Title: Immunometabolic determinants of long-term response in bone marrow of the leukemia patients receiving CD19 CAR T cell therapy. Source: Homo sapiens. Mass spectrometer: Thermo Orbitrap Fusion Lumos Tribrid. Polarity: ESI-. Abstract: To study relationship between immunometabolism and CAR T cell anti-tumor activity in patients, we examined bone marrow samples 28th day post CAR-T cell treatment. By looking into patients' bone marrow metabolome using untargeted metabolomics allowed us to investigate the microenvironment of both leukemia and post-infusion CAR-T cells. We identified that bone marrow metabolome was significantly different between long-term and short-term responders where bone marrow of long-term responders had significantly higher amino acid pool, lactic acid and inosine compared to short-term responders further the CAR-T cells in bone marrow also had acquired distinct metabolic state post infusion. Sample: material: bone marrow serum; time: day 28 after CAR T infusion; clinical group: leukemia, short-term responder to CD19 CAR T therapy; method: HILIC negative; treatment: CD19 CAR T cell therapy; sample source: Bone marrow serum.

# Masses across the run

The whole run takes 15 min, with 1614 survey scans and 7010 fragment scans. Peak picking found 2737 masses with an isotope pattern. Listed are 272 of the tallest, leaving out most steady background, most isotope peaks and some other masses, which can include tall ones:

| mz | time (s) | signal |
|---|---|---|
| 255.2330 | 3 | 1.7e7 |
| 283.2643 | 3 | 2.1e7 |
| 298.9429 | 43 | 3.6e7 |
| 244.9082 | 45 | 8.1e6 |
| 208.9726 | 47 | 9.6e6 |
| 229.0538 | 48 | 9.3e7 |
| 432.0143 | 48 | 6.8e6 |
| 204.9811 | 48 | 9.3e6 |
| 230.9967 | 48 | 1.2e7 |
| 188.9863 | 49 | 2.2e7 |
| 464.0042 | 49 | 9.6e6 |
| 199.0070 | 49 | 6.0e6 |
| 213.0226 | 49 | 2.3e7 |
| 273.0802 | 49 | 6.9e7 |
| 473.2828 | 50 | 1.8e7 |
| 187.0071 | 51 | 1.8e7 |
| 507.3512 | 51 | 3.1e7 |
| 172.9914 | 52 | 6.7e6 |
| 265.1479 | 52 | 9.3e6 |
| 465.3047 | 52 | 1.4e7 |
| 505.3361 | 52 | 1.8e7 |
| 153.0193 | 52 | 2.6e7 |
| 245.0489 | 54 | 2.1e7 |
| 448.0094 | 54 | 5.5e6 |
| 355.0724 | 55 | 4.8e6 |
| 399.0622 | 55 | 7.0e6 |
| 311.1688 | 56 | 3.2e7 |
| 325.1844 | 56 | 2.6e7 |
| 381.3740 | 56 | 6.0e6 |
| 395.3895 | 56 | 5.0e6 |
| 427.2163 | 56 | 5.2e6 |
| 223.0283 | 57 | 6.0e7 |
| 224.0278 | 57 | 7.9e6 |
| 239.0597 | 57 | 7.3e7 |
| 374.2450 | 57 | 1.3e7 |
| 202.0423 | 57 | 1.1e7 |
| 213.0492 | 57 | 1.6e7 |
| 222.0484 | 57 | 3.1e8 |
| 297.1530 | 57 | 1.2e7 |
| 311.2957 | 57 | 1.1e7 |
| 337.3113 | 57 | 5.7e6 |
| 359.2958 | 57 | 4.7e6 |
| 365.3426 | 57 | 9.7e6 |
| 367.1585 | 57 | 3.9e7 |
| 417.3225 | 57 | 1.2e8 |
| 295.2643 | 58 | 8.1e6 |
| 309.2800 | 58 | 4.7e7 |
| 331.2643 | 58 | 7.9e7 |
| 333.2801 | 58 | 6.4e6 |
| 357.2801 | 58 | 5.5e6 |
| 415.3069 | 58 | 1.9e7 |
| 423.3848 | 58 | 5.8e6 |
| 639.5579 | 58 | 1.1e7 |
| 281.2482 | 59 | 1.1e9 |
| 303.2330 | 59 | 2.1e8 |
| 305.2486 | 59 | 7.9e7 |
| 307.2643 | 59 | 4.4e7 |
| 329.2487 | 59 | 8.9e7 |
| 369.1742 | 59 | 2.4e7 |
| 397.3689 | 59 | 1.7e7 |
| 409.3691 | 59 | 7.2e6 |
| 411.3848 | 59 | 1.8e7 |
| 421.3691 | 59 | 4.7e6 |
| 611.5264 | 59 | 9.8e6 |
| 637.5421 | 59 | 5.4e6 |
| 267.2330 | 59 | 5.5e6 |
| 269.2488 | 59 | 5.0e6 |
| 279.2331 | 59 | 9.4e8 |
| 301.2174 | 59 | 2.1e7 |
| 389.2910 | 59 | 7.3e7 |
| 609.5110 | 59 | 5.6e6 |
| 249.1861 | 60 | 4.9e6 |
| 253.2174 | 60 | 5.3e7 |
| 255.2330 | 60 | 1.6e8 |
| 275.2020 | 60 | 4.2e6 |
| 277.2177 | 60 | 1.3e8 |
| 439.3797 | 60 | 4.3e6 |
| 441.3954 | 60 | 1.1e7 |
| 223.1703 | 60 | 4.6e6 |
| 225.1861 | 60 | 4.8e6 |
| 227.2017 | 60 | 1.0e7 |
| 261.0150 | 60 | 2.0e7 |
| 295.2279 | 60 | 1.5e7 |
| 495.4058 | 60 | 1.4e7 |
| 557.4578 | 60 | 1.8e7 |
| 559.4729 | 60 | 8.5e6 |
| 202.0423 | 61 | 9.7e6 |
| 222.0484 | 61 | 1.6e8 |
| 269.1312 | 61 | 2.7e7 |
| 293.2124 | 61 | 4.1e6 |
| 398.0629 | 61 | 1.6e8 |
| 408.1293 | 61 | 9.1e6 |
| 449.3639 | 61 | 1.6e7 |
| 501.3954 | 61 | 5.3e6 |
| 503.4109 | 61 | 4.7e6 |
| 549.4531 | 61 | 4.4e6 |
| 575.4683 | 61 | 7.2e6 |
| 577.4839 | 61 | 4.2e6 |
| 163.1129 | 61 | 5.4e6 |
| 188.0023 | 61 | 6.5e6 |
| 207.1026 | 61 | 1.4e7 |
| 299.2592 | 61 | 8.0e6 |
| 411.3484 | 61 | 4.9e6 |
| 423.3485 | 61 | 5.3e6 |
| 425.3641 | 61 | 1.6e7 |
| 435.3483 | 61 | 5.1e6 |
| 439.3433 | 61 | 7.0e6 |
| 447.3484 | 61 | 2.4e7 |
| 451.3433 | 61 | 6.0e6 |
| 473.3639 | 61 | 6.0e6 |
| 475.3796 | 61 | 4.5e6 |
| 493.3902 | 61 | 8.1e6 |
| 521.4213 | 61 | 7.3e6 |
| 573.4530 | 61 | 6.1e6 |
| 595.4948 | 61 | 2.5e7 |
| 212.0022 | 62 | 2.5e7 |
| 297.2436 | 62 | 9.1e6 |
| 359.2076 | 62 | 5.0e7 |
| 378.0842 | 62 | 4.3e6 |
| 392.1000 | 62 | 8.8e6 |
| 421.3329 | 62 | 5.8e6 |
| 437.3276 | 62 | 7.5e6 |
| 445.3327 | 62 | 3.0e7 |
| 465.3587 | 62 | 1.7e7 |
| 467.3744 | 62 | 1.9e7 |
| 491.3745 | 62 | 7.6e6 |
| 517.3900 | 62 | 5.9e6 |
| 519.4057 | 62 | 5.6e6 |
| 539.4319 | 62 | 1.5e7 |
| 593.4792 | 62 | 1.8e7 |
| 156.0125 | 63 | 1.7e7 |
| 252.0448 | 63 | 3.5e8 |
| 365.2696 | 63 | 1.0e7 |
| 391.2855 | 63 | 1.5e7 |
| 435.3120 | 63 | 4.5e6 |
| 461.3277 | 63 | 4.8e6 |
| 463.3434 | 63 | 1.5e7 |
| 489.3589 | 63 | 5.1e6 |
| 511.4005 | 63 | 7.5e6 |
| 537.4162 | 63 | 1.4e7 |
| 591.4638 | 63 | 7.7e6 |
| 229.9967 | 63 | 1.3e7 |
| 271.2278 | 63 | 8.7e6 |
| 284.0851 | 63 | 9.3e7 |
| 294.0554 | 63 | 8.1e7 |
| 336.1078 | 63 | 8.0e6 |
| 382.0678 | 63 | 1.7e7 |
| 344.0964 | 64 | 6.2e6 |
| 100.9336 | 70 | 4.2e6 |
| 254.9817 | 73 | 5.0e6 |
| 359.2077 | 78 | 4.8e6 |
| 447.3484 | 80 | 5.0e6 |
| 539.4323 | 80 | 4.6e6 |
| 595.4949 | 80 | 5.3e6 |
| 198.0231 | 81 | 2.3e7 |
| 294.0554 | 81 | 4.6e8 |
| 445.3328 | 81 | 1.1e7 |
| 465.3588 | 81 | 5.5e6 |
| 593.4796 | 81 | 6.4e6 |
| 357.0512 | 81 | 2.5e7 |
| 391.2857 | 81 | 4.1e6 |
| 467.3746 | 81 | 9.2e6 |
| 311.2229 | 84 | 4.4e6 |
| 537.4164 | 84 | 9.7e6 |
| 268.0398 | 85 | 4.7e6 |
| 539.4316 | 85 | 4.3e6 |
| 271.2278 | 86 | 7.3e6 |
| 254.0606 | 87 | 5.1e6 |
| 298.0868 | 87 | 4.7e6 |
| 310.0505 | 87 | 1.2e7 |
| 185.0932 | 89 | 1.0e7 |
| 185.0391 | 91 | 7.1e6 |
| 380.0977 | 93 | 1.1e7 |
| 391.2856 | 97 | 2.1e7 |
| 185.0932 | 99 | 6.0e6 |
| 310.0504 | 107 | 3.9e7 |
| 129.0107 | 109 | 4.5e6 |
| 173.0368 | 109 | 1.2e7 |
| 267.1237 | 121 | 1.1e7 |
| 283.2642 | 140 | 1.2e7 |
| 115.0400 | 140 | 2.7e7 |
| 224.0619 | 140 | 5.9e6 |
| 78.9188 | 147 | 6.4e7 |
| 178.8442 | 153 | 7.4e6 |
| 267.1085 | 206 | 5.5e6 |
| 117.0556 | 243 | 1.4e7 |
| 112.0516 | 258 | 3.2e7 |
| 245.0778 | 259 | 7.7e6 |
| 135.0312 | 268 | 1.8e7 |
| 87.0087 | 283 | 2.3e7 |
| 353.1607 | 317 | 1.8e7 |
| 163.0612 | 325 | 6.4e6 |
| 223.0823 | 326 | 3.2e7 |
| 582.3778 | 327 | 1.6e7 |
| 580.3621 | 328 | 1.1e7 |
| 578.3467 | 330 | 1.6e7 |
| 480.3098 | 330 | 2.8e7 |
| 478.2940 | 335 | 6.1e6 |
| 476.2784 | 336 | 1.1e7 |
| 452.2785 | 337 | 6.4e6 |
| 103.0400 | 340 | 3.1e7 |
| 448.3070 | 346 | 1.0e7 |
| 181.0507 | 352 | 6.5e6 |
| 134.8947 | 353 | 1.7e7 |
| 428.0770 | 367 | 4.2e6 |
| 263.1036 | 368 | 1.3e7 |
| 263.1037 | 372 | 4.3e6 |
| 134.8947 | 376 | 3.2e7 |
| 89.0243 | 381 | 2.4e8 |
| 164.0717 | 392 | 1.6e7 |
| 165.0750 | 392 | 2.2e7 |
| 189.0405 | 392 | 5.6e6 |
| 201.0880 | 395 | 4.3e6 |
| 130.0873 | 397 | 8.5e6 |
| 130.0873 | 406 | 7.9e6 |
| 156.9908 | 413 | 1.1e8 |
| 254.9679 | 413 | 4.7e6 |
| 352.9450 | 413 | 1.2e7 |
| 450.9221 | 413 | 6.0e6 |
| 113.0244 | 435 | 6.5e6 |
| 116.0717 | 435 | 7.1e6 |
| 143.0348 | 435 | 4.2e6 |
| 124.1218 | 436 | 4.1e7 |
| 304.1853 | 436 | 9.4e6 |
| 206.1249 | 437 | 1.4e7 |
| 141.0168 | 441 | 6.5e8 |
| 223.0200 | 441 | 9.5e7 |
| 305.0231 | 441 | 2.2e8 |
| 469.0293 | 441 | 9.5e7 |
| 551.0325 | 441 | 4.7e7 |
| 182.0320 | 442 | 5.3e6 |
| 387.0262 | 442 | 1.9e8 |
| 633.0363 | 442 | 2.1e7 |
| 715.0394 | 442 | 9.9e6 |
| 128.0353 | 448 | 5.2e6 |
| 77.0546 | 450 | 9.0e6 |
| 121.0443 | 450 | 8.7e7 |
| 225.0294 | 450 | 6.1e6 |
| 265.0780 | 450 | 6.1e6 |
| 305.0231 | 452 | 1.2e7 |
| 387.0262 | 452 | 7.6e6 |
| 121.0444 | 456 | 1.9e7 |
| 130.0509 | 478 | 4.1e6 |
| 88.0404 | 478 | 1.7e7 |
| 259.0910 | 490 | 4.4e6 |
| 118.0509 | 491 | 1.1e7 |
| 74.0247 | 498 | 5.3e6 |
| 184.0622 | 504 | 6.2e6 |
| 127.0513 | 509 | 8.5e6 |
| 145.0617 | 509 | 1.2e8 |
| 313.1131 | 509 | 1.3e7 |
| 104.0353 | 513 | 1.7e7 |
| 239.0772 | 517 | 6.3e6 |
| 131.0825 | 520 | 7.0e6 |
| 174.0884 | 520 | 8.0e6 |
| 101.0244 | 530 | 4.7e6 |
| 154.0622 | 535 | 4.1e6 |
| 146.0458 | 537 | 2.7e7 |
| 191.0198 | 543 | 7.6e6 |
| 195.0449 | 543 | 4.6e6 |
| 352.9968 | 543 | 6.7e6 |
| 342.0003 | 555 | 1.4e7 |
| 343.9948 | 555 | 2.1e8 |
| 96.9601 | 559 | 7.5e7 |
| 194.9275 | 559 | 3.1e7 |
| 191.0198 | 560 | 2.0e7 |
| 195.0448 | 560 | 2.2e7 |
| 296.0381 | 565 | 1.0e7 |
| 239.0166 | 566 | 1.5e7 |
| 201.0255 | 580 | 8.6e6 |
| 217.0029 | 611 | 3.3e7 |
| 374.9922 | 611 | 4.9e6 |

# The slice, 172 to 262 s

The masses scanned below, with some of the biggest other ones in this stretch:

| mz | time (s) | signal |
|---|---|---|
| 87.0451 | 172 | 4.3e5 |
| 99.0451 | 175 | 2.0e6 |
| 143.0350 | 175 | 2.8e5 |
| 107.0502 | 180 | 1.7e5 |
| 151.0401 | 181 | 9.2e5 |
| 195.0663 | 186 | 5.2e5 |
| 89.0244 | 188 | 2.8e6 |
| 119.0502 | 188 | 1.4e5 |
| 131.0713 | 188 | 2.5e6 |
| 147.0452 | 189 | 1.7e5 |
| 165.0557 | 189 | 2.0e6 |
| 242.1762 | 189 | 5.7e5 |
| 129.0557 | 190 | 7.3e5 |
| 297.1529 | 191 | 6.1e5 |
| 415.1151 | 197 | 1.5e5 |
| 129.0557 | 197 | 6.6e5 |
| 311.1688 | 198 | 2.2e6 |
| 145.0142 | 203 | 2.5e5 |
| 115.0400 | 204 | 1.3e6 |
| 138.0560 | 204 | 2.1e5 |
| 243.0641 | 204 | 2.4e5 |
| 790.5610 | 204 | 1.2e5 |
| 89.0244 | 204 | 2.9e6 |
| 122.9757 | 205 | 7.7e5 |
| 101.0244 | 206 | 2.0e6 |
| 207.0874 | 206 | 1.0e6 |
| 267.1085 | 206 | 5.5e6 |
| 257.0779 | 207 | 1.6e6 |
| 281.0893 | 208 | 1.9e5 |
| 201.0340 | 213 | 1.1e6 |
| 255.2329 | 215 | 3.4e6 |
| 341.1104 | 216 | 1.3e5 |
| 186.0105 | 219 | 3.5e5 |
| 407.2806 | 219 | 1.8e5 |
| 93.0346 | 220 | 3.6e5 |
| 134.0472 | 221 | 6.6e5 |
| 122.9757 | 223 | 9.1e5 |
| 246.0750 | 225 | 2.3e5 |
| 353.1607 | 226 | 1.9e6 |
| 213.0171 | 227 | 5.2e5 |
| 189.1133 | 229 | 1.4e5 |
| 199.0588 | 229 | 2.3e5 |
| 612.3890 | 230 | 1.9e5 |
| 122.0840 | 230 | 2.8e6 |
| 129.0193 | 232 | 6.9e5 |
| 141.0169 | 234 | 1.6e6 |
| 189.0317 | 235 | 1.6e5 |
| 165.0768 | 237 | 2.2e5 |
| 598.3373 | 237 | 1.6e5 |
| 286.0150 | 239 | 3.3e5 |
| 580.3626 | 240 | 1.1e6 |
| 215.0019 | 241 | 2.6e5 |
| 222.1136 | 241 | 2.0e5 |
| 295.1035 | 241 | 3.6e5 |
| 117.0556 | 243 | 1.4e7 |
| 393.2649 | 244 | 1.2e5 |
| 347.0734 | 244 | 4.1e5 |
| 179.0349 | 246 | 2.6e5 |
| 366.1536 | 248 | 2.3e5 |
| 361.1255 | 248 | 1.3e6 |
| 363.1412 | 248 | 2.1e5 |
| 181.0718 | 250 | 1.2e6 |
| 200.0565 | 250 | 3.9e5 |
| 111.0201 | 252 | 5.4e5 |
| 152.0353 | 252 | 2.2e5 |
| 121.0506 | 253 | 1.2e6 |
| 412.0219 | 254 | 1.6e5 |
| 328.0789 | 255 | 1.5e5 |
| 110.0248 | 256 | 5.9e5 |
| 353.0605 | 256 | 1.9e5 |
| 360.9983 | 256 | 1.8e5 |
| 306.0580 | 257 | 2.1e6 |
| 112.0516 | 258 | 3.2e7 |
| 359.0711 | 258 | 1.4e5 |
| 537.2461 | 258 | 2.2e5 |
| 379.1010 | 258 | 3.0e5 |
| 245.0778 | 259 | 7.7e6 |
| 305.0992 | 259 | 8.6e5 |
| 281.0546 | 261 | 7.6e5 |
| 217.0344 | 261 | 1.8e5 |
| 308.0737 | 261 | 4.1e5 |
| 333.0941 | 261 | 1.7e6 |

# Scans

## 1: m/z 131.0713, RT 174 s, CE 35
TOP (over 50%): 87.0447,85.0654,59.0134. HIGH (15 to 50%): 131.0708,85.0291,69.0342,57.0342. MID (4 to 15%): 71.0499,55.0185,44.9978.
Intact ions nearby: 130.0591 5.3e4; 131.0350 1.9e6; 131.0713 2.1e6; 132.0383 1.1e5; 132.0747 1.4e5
Composition C6H11O3-; not identified further. Estimated probability 1.00.
Assigned peaks: 131.0708 = precursor; 87.0447 = C4H7O2- loss of C2H4O; 85.0654 = C5H9O- loss of CH2O2; 85.0291 = C4H5O2- loss of C2H6O; 71.0499 = C4H7O- loss of C2H4O2; 69.0342 = C4H5O- loss of C2H6O2; 59.0134 = C2H3O2- loss of C4H8O; 57.0342 = C3H5O- loss of C3H6O2; 55.0185 = C3H3O- loss of C3H8O2; 44.9978 = CHO2- loss of C5H10O

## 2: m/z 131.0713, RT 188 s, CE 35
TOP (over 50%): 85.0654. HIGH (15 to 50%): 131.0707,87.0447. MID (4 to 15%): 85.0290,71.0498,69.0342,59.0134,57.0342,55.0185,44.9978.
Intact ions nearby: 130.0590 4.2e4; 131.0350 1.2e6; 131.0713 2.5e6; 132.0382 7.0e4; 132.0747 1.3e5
Composition C6H11O3-; not identified further. Estimated probability 1.00.
Assigned peaks: 131.0707 = precursor; 87.0447 = C4H7O2- loss of C2H4O; 85.0654 = C5H9O- loss of CH2O2; 85.0290 = C4H5O2- loss of C2H6O; 71.0498 = C4H7O- loss of C2H4O2; 69.0342 = C4H5O- loss of C2H6O2; 59.0134 = C2H3O2- loss of C4H8O; 57.0342 = C3H5O- loss of C3H6O2; 55.0185 = C3H3O- loss of C3H8O2; 44.9978 = CHO2- loss of C5H10O

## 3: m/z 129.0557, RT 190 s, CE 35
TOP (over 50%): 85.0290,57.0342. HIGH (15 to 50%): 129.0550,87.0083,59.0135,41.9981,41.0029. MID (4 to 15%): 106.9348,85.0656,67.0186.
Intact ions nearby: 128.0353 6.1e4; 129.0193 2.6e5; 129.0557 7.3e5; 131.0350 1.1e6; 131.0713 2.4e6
Composition C6H9O3-; not identified further. Estimated probability 1.00.
Assigned peaks: 129.0550 = precursor; 87.0083 = C3H3O3- loss of C3H6; 85.0656 = C5H9O- loss of CO2; 85.0290 = C4H5O2- loss of C2H4O; 67.0186 = C4H3O- loss of C2H6O2; 59.0135 = C2H3O2- loss of C4H6O; 57.0342 = C3H5O- loss of C3H4O2; 41.0029 = C2HO- loss of C4H8O2

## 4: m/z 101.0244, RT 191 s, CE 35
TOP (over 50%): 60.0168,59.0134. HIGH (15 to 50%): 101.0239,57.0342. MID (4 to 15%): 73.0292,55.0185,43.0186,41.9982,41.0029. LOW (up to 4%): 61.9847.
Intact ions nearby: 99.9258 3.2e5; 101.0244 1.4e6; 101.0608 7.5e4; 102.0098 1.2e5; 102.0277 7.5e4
Composition C4H5O3-; not identified further. Estimated probability 1.00.
Assigned peaks: 101.0239 = precursor; 73.0292 = C3H5O2- loss of CO; 59.0134 = C2H3O2- loss of C2H2O; 57.0342 = C3H5O- loss of CO2; 55.0185 = C3H3O- loss of CH2O2; 43.0186 = C2H3O- loss of C2H2O2; 41.0029 = C2HO- loss of C2H4O2

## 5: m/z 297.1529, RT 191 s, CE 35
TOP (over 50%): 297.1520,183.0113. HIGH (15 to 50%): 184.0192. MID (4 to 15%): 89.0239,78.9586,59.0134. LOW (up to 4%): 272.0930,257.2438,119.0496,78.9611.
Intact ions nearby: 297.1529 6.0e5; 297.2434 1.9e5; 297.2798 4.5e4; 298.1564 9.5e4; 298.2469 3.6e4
Ion C16H25O3S-, likely [M-H]- of C16H26O3S; structure open. Estimated probability 0.95. Likely class: Benzene and substituted derivatives.
Assigned peaks: 297.1520 = precursor; 184.0192 = C8H8O3S-•; 183.0113 = C8H7O3S-; 89.0239 = C3H5O3-; 59.0134 = C2H3O2-
Chance of each structure for C16H26O3S [M-H]-: 0.11 4-decan-3-ylbenzenesulfonic acid, CCCCCCCC(CC)c1ccc(S(=O)(=O)O)cc1; 0.07 4-decan-2-ylbenzenesulfonic acid, CCCCCCCCC(C)c1ccc(S(=O)(=O)O)cc1; 0.05 4-decylbenzenesulfonic acid, CCCCCCCCCCc1ccc(S(=O)(=O)O)cc1; 0.04 4-decan-5-ylbenzenesulfonic acid, CCCCCC(CCCC)c1ccc(S(=O)(=O)O)cc1; 0.04 C10-LAS, CCCCCCC(CCC)c1ccc(S(=O)(=O)O)cc1; 0.69 not listed

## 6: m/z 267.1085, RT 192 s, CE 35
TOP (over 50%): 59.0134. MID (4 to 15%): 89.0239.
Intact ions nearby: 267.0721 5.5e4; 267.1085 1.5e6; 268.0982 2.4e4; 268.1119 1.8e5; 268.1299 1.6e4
Composition C10H19O8-; not identified further. Estimated probability 0.98.
Assigned peaks: 89.0239 = C3H5O3-; 59.0134 = C2H3O2-
Chance of each structure for C9H18O6 [M+HCOO]-: 0.11 2,3,4-tri-o-methylgalactose, COC(C=O)C(OC)C(OC)C(O)CO; 0.89 not listed

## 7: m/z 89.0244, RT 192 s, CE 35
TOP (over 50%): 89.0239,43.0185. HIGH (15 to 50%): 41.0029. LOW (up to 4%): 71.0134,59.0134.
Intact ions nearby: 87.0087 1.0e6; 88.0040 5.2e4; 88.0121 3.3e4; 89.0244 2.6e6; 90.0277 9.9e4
Composition C3H5O3-; not identified further. Estimated probability 1.00.
Assigned peaks: 89.0239 = precursor; 43.0185 = C2H3O- loss of CH2O2; 41.0029 = C2HO- loss of CH4O2

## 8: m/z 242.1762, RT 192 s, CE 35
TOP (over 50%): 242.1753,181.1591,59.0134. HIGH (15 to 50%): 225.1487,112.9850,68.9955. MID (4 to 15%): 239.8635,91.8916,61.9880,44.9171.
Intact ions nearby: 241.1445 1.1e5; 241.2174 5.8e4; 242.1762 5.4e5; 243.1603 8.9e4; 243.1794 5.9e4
Composition C13H24NO3-; not identified further. Estimated probability 1.00.
Assigned peaks: 242.1753 = precursor; 225.1487 = C13H21O3- loss of NH3; 181.1591 = C12H21O- loss of CH3NO2; 59.0134 = C2H3O2-

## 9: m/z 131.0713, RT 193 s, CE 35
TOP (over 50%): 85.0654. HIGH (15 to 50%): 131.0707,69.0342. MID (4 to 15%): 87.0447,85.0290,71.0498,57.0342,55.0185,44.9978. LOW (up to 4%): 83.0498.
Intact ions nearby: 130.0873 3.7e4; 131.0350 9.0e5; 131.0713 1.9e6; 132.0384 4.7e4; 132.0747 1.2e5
Composition C6H11O3-; not identified further. Estimated probability 1.00.
Assigned peaks: 131.0707 = precursor; 87.0447 = C4H7O2- loss of C2H4O; 85.0654 = C5H9O- loss of CH2O2; 85.0290 = C4H5O2- loss of C2H6O; 71.0498 = C4H7O- loss of C2H4O2; 69.0342 = C4H5O- loss of C2H6O2; 57.0342 = C3H5O- loss of C3H6O2; 55.0185 = C3H3O- loss of C3H8O2; 44.9978 = CHO2- loss of C5H10O

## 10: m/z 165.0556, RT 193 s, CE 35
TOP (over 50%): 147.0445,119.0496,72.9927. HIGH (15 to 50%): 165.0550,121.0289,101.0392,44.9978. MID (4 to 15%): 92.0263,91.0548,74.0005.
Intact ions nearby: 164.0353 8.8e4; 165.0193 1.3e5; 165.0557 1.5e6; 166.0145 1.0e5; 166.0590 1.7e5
[M-H]-, C9H10O3, O=C(O)C(O)Cc1ccccc1, 3-phenyllactic acid [level 2].
Assigned peaks: 165.0550 = precursor; 147.0445 = C9H7O2- loss of H2O; 119.0496 = C8H7O- loss of CH2O2; 101.0392 = C8H5- loss of CH2O2 + H2O; 91.0548 = C7H7- loss of C2H2O3; 72.9927 = C2HO3- loss of C7H8; 44.9978 = CHO2-

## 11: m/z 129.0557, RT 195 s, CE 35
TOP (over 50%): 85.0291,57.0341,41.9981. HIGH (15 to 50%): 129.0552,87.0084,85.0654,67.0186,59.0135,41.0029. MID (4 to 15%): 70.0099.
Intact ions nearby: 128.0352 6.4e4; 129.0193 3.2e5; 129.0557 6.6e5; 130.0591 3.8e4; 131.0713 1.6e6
Composition C6H9O3-; not identified further. Estimated probability 1.00.
Assigned peaks: 129.0552 = precursor; 87.0084 = C3H3O3- loss of C3H6; 85.0654 = C5H9O- loss of CO2; 85.0291 = C4H5O2- loss of C2H4O; 67.0186 = C4H3O- loss of C2H6O2; 59.0135 = C2H3O2- loss of C4H6O; 57.0341 = C3H5O- loss of C3H4O2; 41.0029 = C2HO- loss of C4H8O2

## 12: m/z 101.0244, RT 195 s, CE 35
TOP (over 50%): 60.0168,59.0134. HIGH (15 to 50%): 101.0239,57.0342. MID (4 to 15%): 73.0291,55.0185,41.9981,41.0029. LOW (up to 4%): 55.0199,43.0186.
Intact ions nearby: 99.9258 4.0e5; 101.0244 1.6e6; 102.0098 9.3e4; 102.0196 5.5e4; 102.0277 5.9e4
Composition C4H5O3-; not identified further. Estimated probability 1.00.
Assigned peaks: 101.0239 = precursor; 73.0291 = C3H5O2- loss of CO; 59.0134 = C2H3O2- loss of C2H2O; 57.0342 = C3H5O- loss of CO2; 55.0185 = C3H3O- loss of CH2O2; 41.0029 = C2HO- loss of C2H4O2

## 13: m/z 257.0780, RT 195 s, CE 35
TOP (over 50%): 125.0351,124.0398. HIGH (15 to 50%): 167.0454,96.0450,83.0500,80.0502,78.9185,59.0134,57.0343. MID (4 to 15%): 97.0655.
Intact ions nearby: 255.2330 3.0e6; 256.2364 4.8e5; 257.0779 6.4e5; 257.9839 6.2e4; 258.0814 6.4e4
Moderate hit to 5-Methyluridine, Cc1cn(C2OC(CO)C(O)C2O)c(=O)[nH]c1=O; C10H14N2O6 as [M-H]-. The formula is firmer than the structure.
Assigned peaks: 167.0454 = C7H7N2O3- loss of C3H6O3; 125.0351 = C5H5N2O2-; 124.0398 = C6H6NO2-; 96.0450 = C5H6NO-; 80.0502 = C5H6N-; 59.0134 = C2H3O2-

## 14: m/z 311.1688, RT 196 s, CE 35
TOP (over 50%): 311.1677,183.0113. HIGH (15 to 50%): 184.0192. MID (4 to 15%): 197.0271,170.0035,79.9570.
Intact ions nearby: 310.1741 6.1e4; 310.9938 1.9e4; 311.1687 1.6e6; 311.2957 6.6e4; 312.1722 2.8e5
Ion C17H27O3S-, likely [M-H]- of C17H28O3S; structure open. Estimated probability 0.99. Likely class: Benzene and substituted derivatives.
Assigned peaks: 311.1677 = precursor; 197.0271 = C9H9O3S-; 184.0192 = C8H8O3S-•; 183.0113 = C8H7O3S-
Chance of each structure for C17H28O3S [M-H]-: 0.13 4-undecan-3-ylbenzenesulfonic acid, CCCCCCCCC(CC)c1ccc(S(=O)(=O)O)cc1; 0.11 4-undecan-6-ylbenzenesulfonic acid, CCCCCC(CCCCC)c1ccc(S(=O)(=O)O)cc1; 0.07 C11-LAS, CCCCCCC(CCCC)c1ccc(S(=O)(=O)O)cc1; 0.07 4-undecan-2-ylbenzenesulfonic acid, CCCCCCCCCC(C)c1ccc(S(=O)(=O)O)cc1; 0.62 not listed

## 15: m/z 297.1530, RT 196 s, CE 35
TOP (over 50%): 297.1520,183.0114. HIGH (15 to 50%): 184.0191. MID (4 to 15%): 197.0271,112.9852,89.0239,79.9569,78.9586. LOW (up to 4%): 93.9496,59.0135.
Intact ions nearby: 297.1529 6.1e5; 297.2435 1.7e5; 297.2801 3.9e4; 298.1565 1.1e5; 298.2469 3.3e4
Ion C16H25O3S-, likely [M-H]- of C16H26O3S; structure open. Estimated probability 0.96.
Assigned peaks: 297.1520 = precursor; 197.0271 = C9H9O3S-; 184.0191 = C8H8O3S-•; 183.0114 = C8H7O3S-; 89.0239 = C3H5O3-
Chance of each structure for C16H26O3S [M-H]-: 0.11 4-decan-3-ylbenzenesulfonic acid, CCCCCCCC(CC)c1ccc(S(=O)(=O)O)cc1; 0.07 4-decan-2-ylbenzenesulfonic acid, CCCCCCCCC(C)c1ccc(S(=O)(=O)O)cc1; 0.05 4-decylbenzenesulfonic acid, CCCCCCCCCCc1ccc(S(=O)(=O)O)cc1; 0.04 4-decan-5-ylbenzenesulfonic acid, CCCCCC(CCCC)c1ccc(S(=O)(=O)O)cc1; 0.04 C10-LAS, CCCCCCC(CCC)c1ccc(S(=O)(=O)O)cc1; 0.69 not listed

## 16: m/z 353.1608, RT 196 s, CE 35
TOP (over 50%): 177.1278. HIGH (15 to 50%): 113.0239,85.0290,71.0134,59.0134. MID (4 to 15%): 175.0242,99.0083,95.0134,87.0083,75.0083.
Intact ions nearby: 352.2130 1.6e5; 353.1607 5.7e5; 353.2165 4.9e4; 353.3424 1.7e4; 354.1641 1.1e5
Ion C18H25O7-, likely [M-H]- of C18H26O7; structure open. Estimated probability 0.98. Likely class: Organooxygen compounds.
Assigned peaks: 177.1278 = C12H17O-; 175.0242 = C6H7O6-; 113.0239 = C5H5O3-; 99.0083 = C4H3O3-; 95.0134 = C5H3O2-; 87.0083 = C3H3O3-; 85.0290 = C4H5O2-; 75.0083 = C2H3O3-; 71.0134 = C3H3O2-; 59.0134 = C2H3O2-
Chance of each structure for C18H26O7 [M-H]-: 0.50 Propofol .beta.-Glucuronide, CC(C)c1cccc(C(C)C)c1OC1OC(C(=O)O)C(O)C(O)C1O; 0.03 CCCCCCc1ccc(OC2OC(C(=O)O)C(O)C(O)C2O)cc1 (in silico); 0.47 not listed

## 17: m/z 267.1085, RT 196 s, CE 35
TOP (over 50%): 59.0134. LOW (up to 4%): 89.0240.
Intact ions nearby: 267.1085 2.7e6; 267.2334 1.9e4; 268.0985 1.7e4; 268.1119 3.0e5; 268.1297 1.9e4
Composition C10H19O8-; not identified further. Estimated probability 0.97.
Assigned peaks: 59.0134 = C2H3O2-

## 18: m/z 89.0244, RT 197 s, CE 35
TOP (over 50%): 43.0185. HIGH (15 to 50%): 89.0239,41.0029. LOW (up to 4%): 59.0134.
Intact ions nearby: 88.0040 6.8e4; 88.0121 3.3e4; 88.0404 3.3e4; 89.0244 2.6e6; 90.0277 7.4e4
Composition C3H5O3-; not identified further. Estimated probability 1.00.
Assigned peaks: 89.0239 = precursor; 43.0185 = C2H3O- loss of CH2O2; 41.0029 = C2HO- loss of CH4O2

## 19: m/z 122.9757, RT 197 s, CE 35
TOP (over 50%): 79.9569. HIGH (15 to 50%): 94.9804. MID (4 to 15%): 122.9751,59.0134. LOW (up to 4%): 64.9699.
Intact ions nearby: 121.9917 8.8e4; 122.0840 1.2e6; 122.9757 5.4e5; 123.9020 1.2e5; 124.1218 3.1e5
Ion C2H3O4S-, likely [M-H]- of C2H4O4S; structure open. Estimated probability 1.00. Likely class: Organic sulfonic acids and derivatives.
Assigned peaks: 122.9751 = precursor; 94.9804 = CH3O3S- loss of CO; 59.0134 = C2H3O2- loss of O2S
Chance of each structure for C2H4O4S [M-H]-: 0.48 Sulfoacetaldehyde, O=CCS(=O)(=O)O; 0.04 oxirane-2-sulfonic acid, O=S(=O)(O)C1CO1; 0.48 not listed

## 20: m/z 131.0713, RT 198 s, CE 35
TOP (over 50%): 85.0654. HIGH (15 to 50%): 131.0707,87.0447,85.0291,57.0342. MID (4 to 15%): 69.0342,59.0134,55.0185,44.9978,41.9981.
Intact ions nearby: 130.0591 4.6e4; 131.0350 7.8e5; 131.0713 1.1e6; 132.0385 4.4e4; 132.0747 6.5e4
Composition C6H11O3-; not identified further. Estimated probability 1.00.
Assigned peaks: 131.0707 = precursor; 87.0447 = C4H7O2- loss of C2H4O; 85.0654 = C5H9O- loss of CH2O2; 85.0291 = C4H5O2- loss of C2H6O; 69.0342 = C4H5O- loss of C2H6O2; 59.0134 = C2H3O2- loss of C4H8O; 57.0342 = C3H5O- loss of C3H6O2; 55.0185 = C3H3O- loss of C3H8O2; 44.9978 = CHO2- loss of C5H10O

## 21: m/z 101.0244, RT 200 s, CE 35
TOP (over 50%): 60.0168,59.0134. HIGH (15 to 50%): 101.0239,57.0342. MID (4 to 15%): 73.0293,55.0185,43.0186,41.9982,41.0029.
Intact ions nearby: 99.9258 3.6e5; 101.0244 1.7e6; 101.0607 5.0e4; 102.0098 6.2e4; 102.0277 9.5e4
Composition C4H5O3-; not identified further. Estimated probability 1.00.
Assigned peaks: 101.0239 = precursor; 73.0293 = C3H5O2- loss of CO; 59.0134 = C2H3O2- loss of C2H2O; 57.0342 = C3H5O- loss of CO2; 55.0185 = C3H3O- loss of CH2O2; 43.0186 = C2H3O- loss of C2H2O2; 41.0029 = C2HO- loss of C2H4O2

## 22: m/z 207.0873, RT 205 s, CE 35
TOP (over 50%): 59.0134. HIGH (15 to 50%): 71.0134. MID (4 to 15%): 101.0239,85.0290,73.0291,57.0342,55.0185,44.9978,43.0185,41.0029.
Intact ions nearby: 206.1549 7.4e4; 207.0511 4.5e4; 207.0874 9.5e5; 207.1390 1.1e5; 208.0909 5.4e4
This mass peaks at the same time as that of scan 6, and together they fit one molecule, C8H16O6, as [M+CH3COO]- there and [M-H]- here. So this ion is probably C8H15O6-.
Assigned peaks: 101.0239 = C4H5O3-; 85.0290 = C4H5O2-; 73.0291 = C3H5O2-; 71.0134 = C3H3O2-; 59.0134 = C2H3O2-; 57.0342 = C3H5O-; 55.0185 = C3H3O-; 44.9978 = CHO2-; 43.0185 = C2H3O-; 41.0029 = C2HO-
Chance of each structure for C8H16O6 [M-H]-: 0.34 Eleutheroside C, CCOC1OC(CO)C(O)C(O)C1O; 0.05 Ethyl beta-d-galactofuranoside, CCOC1OC(C(O)CO)C(O)C1O; 0.04 6-ethoxy-2,3,4,5-tetrahydroxyhexanal, CCOCC(O)C(O)C(O)C(O)C=O; 0.57 not listed

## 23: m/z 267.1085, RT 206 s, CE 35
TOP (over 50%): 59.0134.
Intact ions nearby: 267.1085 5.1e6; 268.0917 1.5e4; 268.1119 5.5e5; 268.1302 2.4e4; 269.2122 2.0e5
Elutes with scan 22, and together they fit one molecule, C8H16O6, as [M-H]- there and [M+CH3COO]- here. So this ion is probably C10H19O8-.
Assigned peaks: 59.0134 = C2H3O2-

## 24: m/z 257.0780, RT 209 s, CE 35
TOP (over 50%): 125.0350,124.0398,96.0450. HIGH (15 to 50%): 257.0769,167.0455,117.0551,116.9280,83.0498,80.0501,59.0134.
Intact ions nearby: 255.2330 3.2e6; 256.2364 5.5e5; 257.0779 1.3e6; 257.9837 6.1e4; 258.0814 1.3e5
C10H14N2O6, [M-H]-: 5-Methyluridine or an isomer (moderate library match). Cc1cn(C2OC(CO)C(O)C2O)c(=O)[nH]c1=O.
Assigned peaks: 257.0769 = precursor; 167.0455 = C7H7N2O3- loss of C3H6O3; 125.0350 = C5H5N2O2-; 124.0398 = C6H6NO2-; 96.0450 = C5H6NO-; 80.0501 = C5H6N-; 59.0134 = C2H3O2-

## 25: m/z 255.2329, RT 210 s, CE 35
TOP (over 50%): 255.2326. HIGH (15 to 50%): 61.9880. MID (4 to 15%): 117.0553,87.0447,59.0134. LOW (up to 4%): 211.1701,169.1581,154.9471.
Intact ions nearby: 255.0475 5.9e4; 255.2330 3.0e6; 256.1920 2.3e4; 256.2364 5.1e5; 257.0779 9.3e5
Composition C16H31O2-; not identified further. May be an in-source fragment.

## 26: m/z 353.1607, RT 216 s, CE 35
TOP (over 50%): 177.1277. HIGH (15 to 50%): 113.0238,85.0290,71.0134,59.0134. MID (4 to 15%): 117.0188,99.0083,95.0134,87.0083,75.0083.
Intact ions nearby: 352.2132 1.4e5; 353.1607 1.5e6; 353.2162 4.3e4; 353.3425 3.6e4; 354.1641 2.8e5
Ion C18H25O7-, likely [M-H]- of C18H26O7; structure open. Estimated probability 0.98.
Assigned peaks: 177.1277 = C12H17O-; 117.0188 = C4H5O4-; 113.0238 = C5H5O3-; 99.0083 = C4H3O3-; 95.0134 = C5H3O2-; 87.0083 = C3H3O3-; 85.0290 = C4H5O2-; 75.0083 = C2H3O3-; 71.0134 = C3H3O2-; 59.0134 = C2H3O2-
Chance of each structure for C18H26O7 [M-H]-: 0.50 Propofol .beta.-Glucuronide, CC(C)c1cccc(C(C)C)c1OC1OC(C(=O)O)C(O)C(O)C1O; 0.03 CCCCCCc1ccc(OC2OC(C(=O)O)C(O)C(O)C2O)cc1 (in silico); 0.47 not listed

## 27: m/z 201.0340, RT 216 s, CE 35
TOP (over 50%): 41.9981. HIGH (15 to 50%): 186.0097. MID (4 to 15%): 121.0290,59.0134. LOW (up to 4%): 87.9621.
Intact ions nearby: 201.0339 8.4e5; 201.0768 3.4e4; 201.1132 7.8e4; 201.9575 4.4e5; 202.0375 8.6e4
Ion C7H9N2O3S-, likely [M-H]- of C7H10N2O3S; structure open. Estimated probability 0.73.
Assigned peaks: 186.0097 = C6H6N2O3S-•; 121.0290 = C7H5O2- loss of H4N2OS; 59.0134 = C2H3O2-; 41.9981 = CNO-

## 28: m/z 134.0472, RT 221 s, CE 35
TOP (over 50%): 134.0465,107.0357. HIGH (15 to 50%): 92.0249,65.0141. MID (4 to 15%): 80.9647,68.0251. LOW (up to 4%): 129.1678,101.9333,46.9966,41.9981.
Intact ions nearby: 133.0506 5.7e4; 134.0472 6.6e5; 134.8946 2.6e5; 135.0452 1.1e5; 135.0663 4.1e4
Level 2: Adenine | C5H5N5 | [M-H]- | n1cnc(N)c2[nH]cnc12.
Assigned peaks: 134.0465 = precursor; 107.0357 = C4H3N4- loss of HCN; 92.0249 = C4H2N3- loss of CH2N2; 65.0141 = C3HN2- loss of C2H3N3

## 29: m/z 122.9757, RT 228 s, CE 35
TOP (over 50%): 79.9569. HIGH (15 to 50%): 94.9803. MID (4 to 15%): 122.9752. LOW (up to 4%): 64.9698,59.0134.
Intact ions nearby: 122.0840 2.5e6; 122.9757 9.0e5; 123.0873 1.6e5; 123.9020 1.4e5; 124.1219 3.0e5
Ion C2H3O4S-, likely [M-H]- of C2H4O4S; structure open. Estimated probability 1.00.
Assigned peaks: 122.9752 = precursor; 94.9803 = CH3O3S- loss of CO
Chance of each structure for C2H4O4S [M-H]-: 0.48 Sulfoacetaldehyde, O=CCS(=O)(=O)O; 0.04 oxirane-2-sulfonic acid, O=S(=O)(O)C1CO1; 0.48 not listed

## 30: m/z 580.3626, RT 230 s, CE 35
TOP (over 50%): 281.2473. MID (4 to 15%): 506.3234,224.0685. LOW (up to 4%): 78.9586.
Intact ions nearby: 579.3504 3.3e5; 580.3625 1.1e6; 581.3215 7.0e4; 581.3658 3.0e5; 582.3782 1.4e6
Composition C28H55NO9P-; not identified further. Estimated probability 1.00. Likely class: Glycerophospholipids.
Assigned peaks: 506.3234 = C25H49NO7P- loss of C3H6O2; 281.2473 = C18H33O2-; 224.0685 = C7H15NO5P-

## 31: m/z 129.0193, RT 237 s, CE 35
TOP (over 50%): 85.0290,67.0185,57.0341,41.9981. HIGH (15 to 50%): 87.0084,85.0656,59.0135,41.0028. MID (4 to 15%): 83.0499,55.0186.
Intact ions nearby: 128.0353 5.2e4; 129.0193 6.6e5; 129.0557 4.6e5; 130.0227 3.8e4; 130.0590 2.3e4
Ion C5H5O4-, likely [M-H]- of C5H6O4; structure open. Estimated probability 0.97.
Assigned peaks: 87.0084 = C3H3O3- loss of C2H2O; 85.0290 = C4H5O2- loss of CO2; 67.0185 = C4H3O- loss of CH2O3; 59.0135 = C2H3O2- loss of C3H2O2; 57.0341 = C3H5O- loss of C2O3; 55.0186 = C3H3O- loss of C2H2O3; 41.0028 = C2HO- loss of C3H4O3
Chance of each structure for C5H6O4 [M-H]-: 0.11 2-hydroxy-4-oxopent-2-enoic acid, CC(=O)C=C(O)C(=O)O; 0.10 3-hydroxy-2,3-dihydrofuran-5-carboxylic acid, O=C(O)C1=CC(O)CO1; 0.06 1-hydroxy-3-oxocyclobutane-1-carboxylic acid, O=C1CC(O)(C(=O)O)C1; 0.73 not listed

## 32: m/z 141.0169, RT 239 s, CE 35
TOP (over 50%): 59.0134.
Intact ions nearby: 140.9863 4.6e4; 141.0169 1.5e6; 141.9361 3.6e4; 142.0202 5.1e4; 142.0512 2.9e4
Composition C4H6NaO4-; not identified further. This ion alone may not settle the call. Estimated probability 0.92.
Assigned peaks: 59.0134 = C2H3O2- loss of C2H3NaO2

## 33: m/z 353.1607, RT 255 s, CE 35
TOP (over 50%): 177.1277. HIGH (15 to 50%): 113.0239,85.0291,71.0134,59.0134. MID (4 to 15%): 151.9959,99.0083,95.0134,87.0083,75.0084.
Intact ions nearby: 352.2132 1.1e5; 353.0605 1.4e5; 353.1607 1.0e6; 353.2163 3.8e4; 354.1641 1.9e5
Ion C18H25O7-, likely [M-H]- of C18H26O7; structure open. Estimated probability 0.98.
Assigned peaks: 177.1277 = C12H17O-; 113.0239 = C5H5O3-; 99.0083 = C4H3O3-; 95.0134 = C5H3O2-; 87.0083 = C3H3O3-; 85.0291 = C4H5O2-; 75.0084 = C2H3O3-; 71.0134 = C3H3O2-; 59.0134 = C2H3O2-
Chance of each structure for C18H26O7 [M-H]-: 0.50 Propofol .beta.-Glucuronide, CC(C)c1cccc(C(C)C)c1OC1OC(C(=O)O)C(O)C(O)C1O; 0.03 CCCCCCc1ccc(OC2OC(C(=O)O)C(O)C(O)C2O)cc1 (in silico); 0.47 not listed

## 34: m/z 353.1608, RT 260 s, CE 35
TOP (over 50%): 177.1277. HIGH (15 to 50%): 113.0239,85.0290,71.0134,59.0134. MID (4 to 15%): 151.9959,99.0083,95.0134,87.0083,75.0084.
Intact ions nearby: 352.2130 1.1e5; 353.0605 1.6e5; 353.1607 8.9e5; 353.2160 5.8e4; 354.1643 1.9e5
Ion C18H25O7-, likely [M-H]- of C18H26O7; structure open. Estimated probability 0.98.
Assigned peaks: 177.1277 = C12H17O-; 113.0239 = C5H5O3-; 99.0083 = C4H3O3-; 95.0134 = C5H3O2-; 87.0083 = C3H3O3-; 85.0290 = C4H5O2-; 75.0084 = C2H3O3-; 71.0134 = C3H3O2-; 59.0134 = C2H3O2-
Chance of each structure for C18H26O7 [M-H]-: 0.50 Propofol .beta.-Glucuronide, CC(C)c1cccc(C(C)C)c1OC1OC(C(=O)O)C(O)C(O)C1O; 0.03 CCCCCCc1ccc(OC2OC(C(=O)O)C(O)C(O)C2O)cc1 (in silico); 0.47 not listed

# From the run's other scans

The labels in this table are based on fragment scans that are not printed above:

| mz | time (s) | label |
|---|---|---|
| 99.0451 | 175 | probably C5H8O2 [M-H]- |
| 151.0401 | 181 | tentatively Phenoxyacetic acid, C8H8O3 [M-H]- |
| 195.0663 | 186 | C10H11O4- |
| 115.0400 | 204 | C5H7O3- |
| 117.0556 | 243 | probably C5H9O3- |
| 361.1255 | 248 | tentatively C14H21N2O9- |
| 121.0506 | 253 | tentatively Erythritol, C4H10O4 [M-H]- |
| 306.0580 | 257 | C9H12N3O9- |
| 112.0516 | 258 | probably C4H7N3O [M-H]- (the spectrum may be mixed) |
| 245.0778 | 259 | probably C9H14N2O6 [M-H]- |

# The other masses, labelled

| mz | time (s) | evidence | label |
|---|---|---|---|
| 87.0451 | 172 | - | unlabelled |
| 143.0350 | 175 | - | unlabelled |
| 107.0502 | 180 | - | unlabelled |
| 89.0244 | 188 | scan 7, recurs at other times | C3H5O3- (perhaps background, or a peak's tail) |
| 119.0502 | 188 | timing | probably an in-source fragment of the molecule that gives 165.0557 (putatively 3-phenyllactic acid) |
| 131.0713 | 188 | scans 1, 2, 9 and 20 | C6H11O3- |
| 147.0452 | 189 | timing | probably [M-H-H2O]- of the molecule that gives 165.0557 (putatively 3-phenyllactic acid) |
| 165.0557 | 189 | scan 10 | putatively 3-phenyllactic acid, C9H10O3 [M-H]- |
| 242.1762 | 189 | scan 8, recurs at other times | C13H24NO3- (perhaps background, or a peak's tail) |
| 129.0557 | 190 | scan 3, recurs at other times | C6H9O3- (perhaps background, or a peak's tail) |
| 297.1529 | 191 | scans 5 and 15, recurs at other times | probably C16H26O3S [M-H]- (perhaps background, or a peak's tail) |
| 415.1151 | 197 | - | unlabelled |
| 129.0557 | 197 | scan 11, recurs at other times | C6H9O3- (perhaps background, or a peak's tail) |
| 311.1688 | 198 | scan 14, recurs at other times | probably C17H28O3S [M-H]- (perhaps background, or a peak's tail) |
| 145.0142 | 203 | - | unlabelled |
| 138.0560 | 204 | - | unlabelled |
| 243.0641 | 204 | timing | probably [M+Cl]- of the molecule that gives 207.0874 (C8H16O6) |
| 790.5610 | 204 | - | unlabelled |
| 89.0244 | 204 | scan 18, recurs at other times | C3H5O3- (perhaps background, or a peak's tail) |
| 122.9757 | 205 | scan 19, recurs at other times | probably C2H4O4S [M-H]- (perhaps background, or a peak's tail) |
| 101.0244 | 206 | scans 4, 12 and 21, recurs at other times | C4H5O3- (perhaps background, or a peak's tail) |
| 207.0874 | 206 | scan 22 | probably C8H16O6 [M-H]- |
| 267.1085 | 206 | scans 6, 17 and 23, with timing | probably [M+CH3COO]- of the molecule that gives 207.0874 (C8H16O6) |
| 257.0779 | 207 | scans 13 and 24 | tentatively 5-Methyluridine or an isomer, C10H14N2O6 [M-H]- |
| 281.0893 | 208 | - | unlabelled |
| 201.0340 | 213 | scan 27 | probably C7H10N2O3S [M-H]- |
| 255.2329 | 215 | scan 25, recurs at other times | probably C16H31O2- (perhaps background, or a peak's tail) |
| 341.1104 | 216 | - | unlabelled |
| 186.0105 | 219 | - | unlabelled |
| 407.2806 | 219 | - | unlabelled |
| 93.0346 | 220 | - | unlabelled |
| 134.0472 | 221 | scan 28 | putatively Adenine, C5H5N5 [M-H]- |
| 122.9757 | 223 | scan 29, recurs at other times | probably C2H4O4S [M-H]- (perhaps background, or a peak's tail) |
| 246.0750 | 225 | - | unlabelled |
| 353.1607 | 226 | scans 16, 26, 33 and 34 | probably C18H26O7 [M-H]- |
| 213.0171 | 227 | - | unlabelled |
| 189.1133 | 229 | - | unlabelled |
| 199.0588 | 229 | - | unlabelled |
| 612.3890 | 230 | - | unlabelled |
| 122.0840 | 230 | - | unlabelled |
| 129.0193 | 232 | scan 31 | probably C5H6O4 [M-H]- |
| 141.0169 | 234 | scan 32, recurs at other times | probably C4H6NaO4- (perhaps background, or a peak's tail) |
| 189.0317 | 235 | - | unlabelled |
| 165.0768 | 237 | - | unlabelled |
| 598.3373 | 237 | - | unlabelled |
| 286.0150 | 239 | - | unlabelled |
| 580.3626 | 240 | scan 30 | C28H55NO9P- |
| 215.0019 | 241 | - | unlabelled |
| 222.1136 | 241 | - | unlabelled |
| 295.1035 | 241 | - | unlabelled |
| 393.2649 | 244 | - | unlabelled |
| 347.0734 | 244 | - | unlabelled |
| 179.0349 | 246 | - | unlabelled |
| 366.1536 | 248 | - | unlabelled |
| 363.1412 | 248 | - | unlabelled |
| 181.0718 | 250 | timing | probably [M+CH3COO]- of the molecule that gives 121.0506 (tentatively Erythritol) |
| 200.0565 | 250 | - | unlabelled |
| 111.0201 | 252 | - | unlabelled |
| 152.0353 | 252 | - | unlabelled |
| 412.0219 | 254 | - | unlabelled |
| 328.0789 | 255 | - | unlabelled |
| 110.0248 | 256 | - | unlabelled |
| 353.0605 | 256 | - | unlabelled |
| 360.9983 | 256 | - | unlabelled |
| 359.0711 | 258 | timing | probably [M+CF3COO]- of the molecule that gives 245.0778 (C9H14N2O6) |
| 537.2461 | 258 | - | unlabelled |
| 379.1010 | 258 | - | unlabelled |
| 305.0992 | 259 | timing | probably [M+CH3COO]- of the molecule that gives 245.0778 (C9H14N2O6) |
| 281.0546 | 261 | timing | probably [M+Cl]- of the molecule that gives 245.0778 (C9H14N2O6) |
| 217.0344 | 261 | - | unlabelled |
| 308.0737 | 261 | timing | probably [M+NO3]- of the molecule that gives 245.0778 (C9H14N2O6) |
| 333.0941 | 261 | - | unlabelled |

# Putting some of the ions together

- At 189 s, 3 masses probably come from one molecule, putatively 3-phenyllactic acid (C9H10O3): 165.0557 [M-H]-, 147.0452 [M-H-H2O]- and 119.0502 fragment.
- At 206 s, 3 masses probably come from one molecule, C8H16O6: 207.0874 [M-H]-, 267.1085 [M+CH3COO]- and 243.0641 [M+Cl]-.
- At 253 s, 2 masses probably come from one molecule, tentatively Erythritol (C4H10O4): 121.0506 [M-H]- and 181.0718 [M+CH3COO]-.
- At 259 s, 5 masses probably come from one molecule, C9H14N2O6: 245.0778 [M-H]-, 305.0992 [M+CH3COO]-, 281.0546 [M+Cl]-, 308.0737 [M+NO3]- and 359.0711 [M+CF3COO]-.